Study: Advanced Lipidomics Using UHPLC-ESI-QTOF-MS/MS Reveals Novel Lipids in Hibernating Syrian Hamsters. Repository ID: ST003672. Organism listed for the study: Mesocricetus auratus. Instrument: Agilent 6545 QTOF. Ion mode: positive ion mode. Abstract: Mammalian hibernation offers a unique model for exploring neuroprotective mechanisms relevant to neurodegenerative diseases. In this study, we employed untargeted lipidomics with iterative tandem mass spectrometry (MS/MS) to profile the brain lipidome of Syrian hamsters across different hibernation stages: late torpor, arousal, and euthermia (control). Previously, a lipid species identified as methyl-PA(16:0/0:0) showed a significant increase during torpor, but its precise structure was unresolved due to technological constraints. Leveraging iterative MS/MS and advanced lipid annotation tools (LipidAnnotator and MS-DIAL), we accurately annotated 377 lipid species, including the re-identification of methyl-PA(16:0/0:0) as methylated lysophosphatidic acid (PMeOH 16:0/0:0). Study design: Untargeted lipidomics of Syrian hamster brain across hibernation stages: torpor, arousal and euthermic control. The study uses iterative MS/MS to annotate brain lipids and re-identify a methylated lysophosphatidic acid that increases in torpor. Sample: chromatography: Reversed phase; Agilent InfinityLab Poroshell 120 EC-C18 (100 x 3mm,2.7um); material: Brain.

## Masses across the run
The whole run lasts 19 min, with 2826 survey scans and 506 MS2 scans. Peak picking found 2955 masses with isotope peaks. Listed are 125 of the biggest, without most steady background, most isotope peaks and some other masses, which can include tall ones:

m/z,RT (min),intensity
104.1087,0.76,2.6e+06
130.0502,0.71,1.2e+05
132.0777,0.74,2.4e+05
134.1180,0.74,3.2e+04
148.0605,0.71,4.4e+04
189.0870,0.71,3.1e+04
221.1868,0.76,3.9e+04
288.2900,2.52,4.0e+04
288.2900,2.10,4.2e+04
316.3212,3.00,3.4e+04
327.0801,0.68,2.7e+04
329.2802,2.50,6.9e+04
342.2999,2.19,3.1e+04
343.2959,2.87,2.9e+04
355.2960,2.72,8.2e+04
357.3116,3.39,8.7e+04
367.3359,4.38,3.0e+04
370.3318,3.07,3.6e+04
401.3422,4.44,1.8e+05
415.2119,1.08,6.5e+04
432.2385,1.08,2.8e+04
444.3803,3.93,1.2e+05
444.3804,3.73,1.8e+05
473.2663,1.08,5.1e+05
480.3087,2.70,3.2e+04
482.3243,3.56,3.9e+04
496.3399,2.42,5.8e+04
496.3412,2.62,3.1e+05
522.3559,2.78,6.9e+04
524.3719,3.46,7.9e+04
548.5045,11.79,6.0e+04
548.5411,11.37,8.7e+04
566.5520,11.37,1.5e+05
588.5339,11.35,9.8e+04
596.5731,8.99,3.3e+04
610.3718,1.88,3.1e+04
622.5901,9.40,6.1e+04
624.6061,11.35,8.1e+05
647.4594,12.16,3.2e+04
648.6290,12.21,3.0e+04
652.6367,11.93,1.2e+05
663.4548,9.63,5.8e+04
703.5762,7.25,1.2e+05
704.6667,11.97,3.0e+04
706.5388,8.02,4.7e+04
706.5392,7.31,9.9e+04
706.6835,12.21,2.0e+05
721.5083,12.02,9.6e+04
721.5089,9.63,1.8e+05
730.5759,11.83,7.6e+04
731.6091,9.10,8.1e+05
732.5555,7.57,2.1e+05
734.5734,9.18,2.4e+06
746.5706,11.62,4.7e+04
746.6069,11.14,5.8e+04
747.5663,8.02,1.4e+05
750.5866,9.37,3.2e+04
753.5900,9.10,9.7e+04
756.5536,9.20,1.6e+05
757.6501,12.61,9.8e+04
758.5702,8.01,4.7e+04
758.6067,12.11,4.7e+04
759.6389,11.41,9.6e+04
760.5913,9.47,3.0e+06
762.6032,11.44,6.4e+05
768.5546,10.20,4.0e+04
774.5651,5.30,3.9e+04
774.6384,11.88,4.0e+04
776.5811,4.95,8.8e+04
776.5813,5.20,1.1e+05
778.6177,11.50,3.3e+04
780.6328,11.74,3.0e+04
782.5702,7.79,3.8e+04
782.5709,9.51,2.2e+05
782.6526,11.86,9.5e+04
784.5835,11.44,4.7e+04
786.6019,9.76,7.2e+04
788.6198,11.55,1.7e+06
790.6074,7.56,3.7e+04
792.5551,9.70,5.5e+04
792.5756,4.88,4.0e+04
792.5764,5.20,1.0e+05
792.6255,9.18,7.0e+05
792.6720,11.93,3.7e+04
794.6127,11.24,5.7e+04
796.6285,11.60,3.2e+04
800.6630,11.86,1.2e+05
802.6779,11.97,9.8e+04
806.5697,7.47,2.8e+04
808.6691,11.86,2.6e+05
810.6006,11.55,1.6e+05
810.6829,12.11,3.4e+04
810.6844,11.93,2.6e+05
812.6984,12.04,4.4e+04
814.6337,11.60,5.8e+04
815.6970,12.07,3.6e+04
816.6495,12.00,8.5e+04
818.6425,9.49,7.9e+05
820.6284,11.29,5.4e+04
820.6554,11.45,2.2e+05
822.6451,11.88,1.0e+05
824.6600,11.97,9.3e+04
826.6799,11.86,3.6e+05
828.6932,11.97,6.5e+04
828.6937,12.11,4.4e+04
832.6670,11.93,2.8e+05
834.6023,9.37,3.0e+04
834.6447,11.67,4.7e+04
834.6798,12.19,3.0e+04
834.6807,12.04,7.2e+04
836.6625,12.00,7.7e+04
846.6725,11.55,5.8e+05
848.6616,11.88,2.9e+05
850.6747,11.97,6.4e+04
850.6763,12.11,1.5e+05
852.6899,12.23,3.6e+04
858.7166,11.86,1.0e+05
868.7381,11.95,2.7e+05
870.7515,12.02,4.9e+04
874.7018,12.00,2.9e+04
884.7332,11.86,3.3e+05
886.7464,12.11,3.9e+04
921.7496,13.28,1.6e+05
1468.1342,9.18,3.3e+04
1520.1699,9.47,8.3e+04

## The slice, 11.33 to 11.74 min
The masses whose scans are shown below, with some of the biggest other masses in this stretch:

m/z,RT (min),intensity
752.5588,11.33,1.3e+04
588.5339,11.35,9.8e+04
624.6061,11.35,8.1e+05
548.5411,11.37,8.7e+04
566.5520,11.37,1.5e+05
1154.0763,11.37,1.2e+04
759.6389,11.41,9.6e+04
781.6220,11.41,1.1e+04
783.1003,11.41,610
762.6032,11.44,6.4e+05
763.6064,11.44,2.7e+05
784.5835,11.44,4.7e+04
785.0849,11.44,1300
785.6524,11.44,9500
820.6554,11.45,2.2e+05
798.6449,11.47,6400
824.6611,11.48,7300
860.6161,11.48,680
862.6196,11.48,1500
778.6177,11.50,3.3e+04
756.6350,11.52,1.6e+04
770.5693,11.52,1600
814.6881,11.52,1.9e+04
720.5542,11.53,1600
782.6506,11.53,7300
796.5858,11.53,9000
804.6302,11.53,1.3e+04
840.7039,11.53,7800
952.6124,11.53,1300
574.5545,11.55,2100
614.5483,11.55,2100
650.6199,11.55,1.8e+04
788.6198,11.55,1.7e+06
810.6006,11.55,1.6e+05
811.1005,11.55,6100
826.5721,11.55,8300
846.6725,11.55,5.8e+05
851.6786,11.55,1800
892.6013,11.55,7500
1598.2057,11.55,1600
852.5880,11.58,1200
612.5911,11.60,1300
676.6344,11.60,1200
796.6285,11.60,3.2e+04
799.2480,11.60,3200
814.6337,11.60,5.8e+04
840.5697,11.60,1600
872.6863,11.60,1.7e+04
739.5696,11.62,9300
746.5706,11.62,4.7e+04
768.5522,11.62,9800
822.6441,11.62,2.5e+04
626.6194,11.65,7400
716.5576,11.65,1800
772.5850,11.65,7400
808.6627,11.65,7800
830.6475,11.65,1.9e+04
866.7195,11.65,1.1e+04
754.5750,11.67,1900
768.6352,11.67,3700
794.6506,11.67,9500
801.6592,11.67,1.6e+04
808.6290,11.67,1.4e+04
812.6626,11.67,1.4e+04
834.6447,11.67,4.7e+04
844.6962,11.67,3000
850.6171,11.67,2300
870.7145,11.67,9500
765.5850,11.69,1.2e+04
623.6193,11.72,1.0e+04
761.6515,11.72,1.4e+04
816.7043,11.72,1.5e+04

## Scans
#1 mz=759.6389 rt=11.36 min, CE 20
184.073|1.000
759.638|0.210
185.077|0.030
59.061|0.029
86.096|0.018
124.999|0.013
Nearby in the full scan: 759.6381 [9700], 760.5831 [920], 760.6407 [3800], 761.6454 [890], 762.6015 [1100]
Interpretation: sphingomyelin; SM 38:1;O2; C43H87N2O6P; [M+H]+. Sum composition; the individual chains are not resolved.
Peak assignments: 184.073 C5H15NO4P+ | 759.638 C43H88N2O6P+ (precursor)

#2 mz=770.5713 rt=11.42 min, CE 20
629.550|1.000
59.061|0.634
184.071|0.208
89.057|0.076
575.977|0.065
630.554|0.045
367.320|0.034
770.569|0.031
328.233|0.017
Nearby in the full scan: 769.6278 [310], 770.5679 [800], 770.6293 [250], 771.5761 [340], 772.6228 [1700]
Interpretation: Ion formula C43H81NO8P+; adduct and structure open. Likely class: Glycerophospholipids.
Peak assignments: 184.071 C5H15NO4P+ | 629.550 C41H73O4+ | 770.569 C43H81NO8P+ (precursor)

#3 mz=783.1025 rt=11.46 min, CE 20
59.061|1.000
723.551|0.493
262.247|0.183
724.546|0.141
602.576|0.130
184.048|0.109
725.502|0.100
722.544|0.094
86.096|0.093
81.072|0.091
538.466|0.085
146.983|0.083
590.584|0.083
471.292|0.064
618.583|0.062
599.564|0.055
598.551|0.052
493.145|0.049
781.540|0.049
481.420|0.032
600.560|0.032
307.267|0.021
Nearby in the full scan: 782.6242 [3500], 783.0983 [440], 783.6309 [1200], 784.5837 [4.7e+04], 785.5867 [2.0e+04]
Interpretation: Fragments with one fitting formula: 86.096 C5H12N+, 59.061 C2H7N2+. No formula scored well. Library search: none. The spectrum may be mixed.

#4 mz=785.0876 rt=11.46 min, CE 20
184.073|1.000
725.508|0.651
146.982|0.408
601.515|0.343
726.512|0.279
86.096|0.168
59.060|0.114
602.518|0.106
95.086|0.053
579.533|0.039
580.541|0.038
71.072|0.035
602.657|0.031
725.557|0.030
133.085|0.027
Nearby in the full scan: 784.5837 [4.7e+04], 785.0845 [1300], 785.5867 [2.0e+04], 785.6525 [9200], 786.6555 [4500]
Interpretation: Fragments with one fitting formula: 86.096 C5H12N+, 59.060 C2H7N2+. No formula scored well. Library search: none. The spectrum may be mixed.

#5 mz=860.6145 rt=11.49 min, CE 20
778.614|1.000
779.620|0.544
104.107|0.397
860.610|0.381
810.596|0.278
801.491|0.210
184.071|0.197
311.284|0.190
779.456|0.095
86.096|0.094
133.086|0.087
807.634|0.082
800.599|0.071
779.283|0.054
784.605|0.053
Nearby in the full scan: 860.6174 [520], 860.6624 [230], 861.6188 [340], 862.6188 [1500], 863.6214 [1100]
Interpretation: Fragments with one fitting formula: 104.107 C5H14NO+, 86.096 C5H12N+. Commonly read as 104.107 (choline), though other structures fit. No formula scored well. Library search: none.

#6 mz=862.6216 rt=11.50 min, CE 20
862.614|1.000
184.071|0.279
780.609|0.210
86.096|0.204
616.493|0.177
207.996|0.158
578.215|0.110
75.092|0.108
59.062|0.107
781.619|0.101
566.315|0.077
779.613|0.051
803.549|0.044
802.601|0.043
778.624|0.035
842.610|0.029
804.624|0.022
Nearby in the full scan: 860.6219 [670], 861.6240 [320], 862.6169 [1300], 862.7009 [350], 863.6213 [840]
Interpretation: Losses from the precursor: HF to 842.610, C3H9N to 803.549, C2H4O2 to 802.601. Fragments with one fitting formula: 86.096 C5H12N+, 75.092 C3H11N2+, 59.062 C2H7N2+. No formula scored well. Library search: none.

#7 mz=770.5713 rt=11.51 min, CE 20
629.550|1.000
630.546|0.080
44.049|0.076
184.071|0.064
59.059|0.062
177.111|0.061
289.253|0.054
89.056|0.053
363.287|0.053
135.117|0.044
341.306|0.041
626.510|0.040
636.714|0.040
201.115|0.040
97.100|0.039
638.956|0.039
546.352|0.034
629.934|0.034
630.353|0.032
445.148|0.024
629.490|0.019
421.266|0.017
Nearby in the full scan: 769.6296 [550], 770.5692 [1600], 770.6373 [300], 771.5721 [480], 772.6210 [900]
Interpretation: Ion formula C43H81NO8P+; adduct and structure open. Likely class: Glycerophospholipids.
Peak assignments: 44.049 C2H6N+ | 135.117 C10H15+ | 184.071 C5H15NO4P+ | 289.253 C20H33O+ | 341.306 C21H41O3+ | 363.287 C23H39O3+ | 629.550 C41H73O4+ | 630.546 C40H72NO4+

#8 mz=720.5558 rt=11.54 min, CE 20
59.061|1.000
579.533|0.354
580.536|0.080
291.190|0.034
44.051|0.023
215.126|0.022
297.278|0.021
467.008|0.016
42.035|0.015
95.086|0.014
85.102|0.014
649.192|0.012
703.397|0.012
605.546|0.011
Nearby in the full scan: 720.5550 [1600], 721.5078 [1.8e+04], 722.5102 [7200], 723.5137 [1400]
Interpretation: Lipid: PE 34:0 (C39H78NO8P, [M+H]+).
Peak assignments: 579.533 C37H71O4+

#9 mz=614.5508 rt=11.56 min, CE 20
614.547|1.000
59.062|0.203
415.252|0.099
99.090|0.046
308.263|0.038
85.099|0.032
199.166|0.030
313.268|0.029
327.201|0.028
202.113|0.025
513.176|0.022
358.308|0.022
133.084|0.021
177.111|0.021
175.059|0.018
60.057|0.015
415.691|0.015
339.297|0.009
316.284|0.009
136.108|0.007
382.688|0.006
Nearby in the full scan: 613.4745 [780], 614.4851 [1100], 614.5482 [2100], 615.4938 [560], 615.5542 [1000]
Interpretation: Fragments with one fitting formula: 99.090 C5H11N2+, 59.062 C2H7N2+. No formula scored well. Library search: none.

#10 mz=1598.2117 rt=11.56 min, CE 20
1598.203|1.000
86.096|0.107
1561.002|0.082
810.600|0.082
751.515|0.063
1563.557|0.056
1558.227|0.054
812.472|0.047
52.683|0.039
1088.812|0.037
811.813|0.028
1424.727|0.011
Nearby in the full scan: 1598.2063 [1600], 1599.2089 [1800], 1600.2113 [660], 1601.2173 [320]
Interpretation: Best ion formula, uncertain: C88H172N2NaO16P2+. Another ion of the same compound would help confirm this.

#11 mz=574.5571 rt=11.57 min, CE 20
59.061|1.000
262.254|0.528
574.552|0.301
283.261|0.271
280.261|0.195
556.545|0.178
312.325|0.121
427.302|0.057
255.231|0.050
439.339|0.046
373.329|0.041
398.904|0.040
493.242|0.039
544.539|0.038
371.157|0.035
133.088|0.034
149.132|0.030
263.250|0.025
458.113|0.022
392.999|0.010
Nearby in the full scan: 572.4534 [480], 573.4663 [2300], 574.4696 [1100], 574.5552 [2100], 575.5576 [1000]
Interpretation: Best ion formula, uncertain: C38H72NO2+.
Peak assignments: 255.231 C16H31O2+ | 262.254 C18H32N+ | 280.261 C18H34NO+ | 283.261 C18H35O2+ | 312.325 C20H42NO+ | 556.545 C38H70NO+ loss of H2O | 574.552 C38H72NO2+ (precursor)

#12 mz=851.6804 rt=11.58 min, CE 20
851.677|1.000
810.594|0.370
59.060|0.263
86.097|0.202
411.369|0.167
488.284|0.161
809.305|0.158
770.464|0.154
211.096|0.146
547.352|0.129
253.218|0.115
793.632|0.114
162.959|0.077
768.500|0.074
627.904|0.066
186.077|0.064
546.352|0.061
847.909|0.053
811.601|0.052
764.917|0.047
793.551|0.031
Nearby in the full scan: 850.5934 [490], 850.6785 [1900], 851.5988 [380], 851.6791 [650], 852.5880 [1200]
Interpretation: Fragments with one fitting formula: 86.097 C5H12N+, 59.060 C2H7N2+. Commonly read as 86.097 (leucine or isoleucine immonium), though other structures fit. No formula scored well. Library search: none.

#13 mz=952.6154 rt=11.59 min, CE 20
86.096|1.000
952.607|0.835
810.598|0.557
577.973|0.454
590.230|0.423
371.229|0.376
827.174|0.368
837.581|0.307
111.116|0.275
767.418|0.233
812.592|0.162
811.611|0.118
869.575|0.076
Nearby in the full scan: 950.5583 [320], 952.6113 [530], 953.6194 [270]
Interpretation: Fragments with one fitting formula: 111.116 C8H15+, 86.096 C5H12N+. Commonly read as 86.096 (leucine or isoleucine immonium), though other structures fit. No formula scored well. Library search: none.

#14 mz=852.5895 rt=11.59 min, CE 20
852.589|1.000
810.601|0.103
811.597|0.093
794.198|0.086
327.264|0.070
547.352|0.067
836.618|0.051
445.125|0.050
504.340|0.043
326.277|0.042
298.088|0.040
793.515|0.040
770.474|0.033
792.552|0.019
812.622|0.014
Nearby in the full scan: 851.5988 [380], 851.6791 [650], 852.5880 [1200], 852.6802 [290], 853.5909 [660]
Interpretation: Best ion formula, uncertain: C46H88KNO8P+. Another ion of the same compound would help confirm this.

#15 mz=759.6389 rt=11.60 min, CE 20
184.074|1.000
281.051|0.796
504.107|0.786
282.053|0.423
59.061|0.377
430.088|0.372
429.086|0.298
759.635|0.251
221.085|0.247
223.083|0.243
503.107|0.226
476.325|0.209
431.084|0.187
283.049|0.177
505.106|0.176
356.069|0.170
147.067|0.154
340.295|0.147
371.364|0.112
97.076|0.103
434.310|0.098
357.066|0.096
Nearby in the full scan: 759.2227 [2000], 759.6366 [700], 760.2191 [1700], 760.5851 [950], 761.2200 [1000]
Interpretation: A weak lead: SM 38:1;O2, C43H87N2O6P, [M+H]+. The spectrum may be mixed.

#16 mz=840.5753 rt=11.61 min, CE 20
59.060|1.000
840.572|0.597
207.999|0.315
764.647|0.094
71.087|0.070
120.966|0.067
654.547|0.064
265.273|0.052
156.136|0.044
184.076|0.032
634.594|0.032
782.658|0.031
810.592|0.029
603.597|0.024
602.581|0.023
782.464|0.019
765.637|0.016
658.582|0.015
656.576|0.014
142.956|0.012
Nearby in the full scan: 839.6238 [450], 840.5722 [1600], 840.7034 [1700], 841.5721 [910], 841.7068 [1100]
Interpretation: Fragments with one fitting formula: 71.087 C5H11+, 59.060 C2H7N2+. No formula scored well. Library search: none. The spectrum may be mixed.

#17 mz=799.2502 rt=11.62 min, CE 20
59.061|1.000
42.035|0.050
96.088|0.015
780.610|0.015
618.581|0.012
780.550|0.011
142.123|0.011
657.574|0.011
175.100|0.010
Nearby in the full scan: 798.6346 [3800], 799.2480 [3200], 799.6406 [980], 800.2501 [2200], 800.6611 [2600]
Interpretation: Fragments with one fitting formula: 59.061 C2H7N2+, 42.035 C2H4N+. No formula scored well. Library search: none. The spectrum may be mixed.

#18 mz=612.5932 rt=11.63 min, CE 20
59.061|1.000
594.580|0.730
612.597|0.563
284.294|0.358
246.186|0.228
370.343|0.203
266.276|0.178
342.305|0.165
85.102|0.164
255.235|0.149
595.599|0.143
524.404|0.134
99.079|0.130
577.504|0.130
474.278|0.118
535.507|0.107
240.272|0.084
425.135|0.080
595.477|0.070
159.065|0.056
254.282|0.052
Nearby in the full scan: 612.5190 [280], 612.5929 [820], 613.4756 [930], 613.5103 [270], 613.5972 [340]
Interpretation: Losses from the precursor: H2O to 594.580. Fragments with one fitting formula: 85.102 C6H13+, 59.061 C2H7N2+. No formula scored well. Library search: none.

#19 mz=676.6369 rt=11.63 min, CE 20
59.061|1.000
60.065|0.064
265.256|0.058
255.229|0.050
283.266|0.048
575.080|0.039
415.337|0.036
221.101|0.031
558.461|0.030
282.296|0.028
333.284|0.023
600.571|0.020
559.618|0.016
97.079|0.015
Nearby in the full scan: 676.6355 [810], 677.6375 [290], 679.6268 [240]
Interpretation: Fragments with one fitting formula: 59.061 C2H7N2+. Ranked ion formulas (unconfirmed): C42H82N3O3+ 0.39. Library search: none.

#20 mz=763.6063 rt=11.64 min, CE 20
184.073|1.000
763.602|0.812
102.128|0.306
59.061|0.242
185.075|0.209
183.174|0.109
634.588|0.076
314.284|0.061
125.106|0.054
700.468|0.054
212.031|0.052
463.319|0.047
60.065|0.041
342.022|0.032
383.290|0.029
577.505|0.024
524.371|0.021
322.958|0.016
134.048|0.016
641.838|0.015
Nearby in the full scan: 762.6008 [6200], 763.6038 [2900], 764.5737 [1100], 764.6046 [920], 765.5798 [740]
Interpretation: Likely the lipid PC 34:0 (C42H84NO8P, [M+H]+). What was isolated is the M+1 isotope of that ion.

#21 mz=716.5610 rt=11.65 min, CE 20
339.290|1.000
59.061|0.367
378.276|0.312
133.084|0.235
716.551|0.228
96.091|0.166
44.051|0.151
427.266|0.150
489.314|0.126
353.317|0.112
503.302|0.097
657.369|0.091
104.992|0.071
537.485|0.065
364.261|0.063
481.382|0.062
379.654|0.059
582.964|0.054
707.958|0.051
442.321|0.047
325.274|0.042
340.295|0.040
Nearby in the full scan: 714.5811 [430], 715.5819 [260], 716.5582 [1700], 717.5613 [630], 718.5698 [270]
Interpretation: Best ion formula, uncertain: C40H79NO7P+. Likely class: Glycerophospholipids.
Peak assignments: 44.051 C2H6N+ | 325.274 C20H37O3+ | 339.290 C21H39O3+ | 353.317 C26H41+ | 716.551 C40H79NO7P+ (precursor)

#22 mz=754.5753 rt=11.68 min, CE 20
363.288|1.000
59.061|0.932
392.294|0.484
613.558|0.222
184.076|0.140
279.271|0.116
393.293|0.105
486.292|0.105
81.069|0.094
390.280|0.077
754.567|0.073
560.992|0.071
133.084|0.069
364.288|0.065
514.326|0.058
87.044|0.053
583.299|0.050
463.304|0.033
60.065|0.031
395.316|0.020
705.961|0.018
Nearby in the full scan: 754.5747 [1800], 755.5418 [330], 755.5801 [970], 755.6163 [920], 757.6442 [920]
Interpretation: Ion formula C43H81NO7P+; adduct and structure open. Likely class: Glycerophospholipids.
Peak assignments: 81.069 C6H9+ | 87.044 C4H7O2+ | 184.076 C12H10NO+ | 363.288 C23H39O3+ | 486.292 C25H45NO6P+ | 514.326 C27H49NO6P+ | 613.558 C41H73O3+ | 754.567 C43H81NO7P+ (precursor)

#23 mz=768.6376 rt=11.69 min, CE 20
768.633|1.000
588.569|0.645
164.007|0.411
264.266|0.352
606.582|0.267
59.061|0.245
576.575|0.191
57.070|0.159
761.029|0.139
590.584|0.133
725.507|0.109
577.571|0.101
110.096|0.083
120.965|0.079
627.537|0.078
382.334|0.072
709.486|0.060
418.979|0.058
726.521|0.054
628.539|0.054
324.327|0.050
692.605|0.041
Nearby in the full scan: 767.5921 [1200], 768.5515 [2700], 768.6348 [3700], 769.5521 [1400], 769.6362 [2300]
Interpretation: Level 3: HexCer 18:1;O2/21:1 | C45H85NO8 | [M+H]+.
Peak assignments: 57.070 C4H9+ | 110.096 C7H12N+ | 264.266 C18H34N+ | 324.327 C21H42NO+ | 382.334 C23H44NO3+ | 576.575 C38H74NO2+ | 577.571 C42H73+ | 588.569 C39H74NO2+ | 590.584 C39H76NO2+ | 606.582 C39H76NO3+ | 692.605 C39H82NO8+ loss of C6H4 | 768.633 C45H86NO8+ (precursor)

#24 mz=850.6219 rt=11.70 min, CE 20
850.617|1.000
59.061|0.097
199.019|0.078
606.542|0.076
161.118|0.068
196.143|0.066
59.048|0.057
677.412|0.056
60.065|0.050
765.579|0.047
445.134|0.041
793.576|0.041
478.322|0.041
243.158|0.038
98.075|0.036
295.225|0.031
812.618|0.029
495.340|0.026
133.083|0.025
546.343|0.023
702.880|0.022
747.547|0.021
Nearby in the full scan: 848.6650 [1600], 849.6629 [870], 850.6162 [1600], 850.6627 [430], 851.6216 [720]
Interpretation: Fragments with one fitting formula: 59.061 C2H7N2+, 59.048 C3H7O+. No formula scored well. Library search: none.

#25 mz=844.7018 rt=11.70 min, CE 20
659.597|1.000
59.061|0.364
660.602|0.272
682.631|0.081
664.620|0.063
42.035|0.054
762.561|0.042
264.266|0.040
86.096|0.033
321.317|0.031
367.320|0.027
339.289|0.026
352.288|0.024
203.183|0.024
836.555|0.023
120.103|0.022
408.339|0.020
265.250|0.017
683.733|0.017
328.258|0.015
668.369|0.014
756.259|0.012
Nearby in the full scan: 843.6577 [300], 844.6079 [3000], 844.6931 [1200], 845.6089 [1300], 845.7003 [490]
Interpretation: Fragments with one fitting formula: 59.061 C2H7N2+, 42.035 C2H4N+. No formula scored well. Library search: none.

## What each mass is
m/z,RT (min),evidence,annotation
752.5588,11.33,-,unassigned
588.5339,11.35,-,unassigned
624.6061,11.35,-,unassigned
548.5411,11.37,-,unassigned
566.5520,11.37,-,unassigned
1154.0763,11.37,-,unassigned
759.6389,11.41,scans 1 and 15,"SM 38:1;O2, C43H87N2O6P [M+H]+"
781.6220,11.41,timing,probably [M+Na]+ of the molecule that gives 759.6389 (SM 38:1;O2)
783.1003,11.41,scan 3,unassigned
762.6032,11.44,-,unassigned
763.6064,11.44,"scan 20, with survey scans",probably an isotope peak of 762.6032
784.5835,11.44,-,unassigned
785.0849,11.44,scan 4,unassigned
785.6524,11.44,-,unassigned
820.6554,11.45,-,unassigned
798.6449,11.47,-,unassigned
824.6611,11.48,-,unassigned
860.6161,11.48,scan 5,unassigned
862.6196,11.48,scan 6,unassigned
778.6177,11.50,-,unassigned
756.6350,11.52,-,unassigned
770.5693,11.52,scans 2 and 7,C43H81NO8P+
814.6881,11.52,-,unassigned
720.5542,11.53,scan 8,"PE 34:0, C39H78NO8P [M+H]+"
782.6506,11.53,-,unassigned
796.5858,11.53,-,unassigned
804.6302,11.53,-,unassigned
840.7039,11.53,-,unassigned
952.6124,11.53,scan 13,unassigned
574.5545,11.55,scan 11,tentatively C38H72NO2+
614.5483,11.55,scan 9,unassigned
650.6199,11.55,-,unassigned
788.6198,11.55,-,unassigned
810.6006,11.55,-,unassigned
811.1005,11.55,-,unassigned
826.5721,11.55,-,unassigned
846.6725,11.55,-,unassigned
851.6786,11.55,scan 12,unassigned
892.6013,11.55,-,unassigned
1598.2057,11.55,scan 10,tentatively C88H172N2NaO16P2+
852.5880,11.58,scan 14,tentatively C46H88KNO8P+
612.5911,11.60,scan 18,unassigned
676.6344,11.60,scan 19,unassigned
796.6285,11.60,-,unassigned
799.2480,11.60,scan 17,unassigned
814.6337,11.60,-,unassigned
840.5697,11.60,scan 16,unassigned
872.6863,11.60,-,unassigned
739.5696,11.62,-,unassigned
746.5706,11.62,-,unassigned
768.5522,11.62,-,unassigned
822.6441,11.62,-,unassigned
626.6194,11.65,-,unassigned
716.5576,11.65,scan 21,tentatively C40H79NO7P+
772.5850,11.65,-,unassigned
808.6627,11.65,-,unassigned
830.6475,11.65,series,"likely an ethoxylated polymer, in a series with steps of C2H4O"
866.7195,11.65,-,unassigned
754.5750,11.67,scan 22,C43H81NO7P+
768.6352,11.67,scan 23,"HexCer 18:1;O2/21:1, C45H85NO8 [M+H]+"
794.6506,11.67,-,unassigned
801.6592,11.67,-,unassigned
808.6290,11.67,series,"likely an ethoxylated polymer, in a series with steps of C2H4O"
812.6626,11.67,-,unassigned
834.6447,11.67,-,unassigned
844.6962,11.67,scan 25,unassigned
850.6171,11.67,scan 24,unassigned
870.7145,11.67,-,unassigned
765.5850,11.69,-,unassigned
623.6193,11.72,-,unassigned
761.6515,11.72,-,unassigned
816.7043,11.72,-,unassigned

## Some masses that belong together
- At 11.41 min, 2 masses probably come from one molecule, SM 38:1;O2 (C43H87N2O6P): 759.6389 [M+H]+ and 781.6220 [M+Na]+.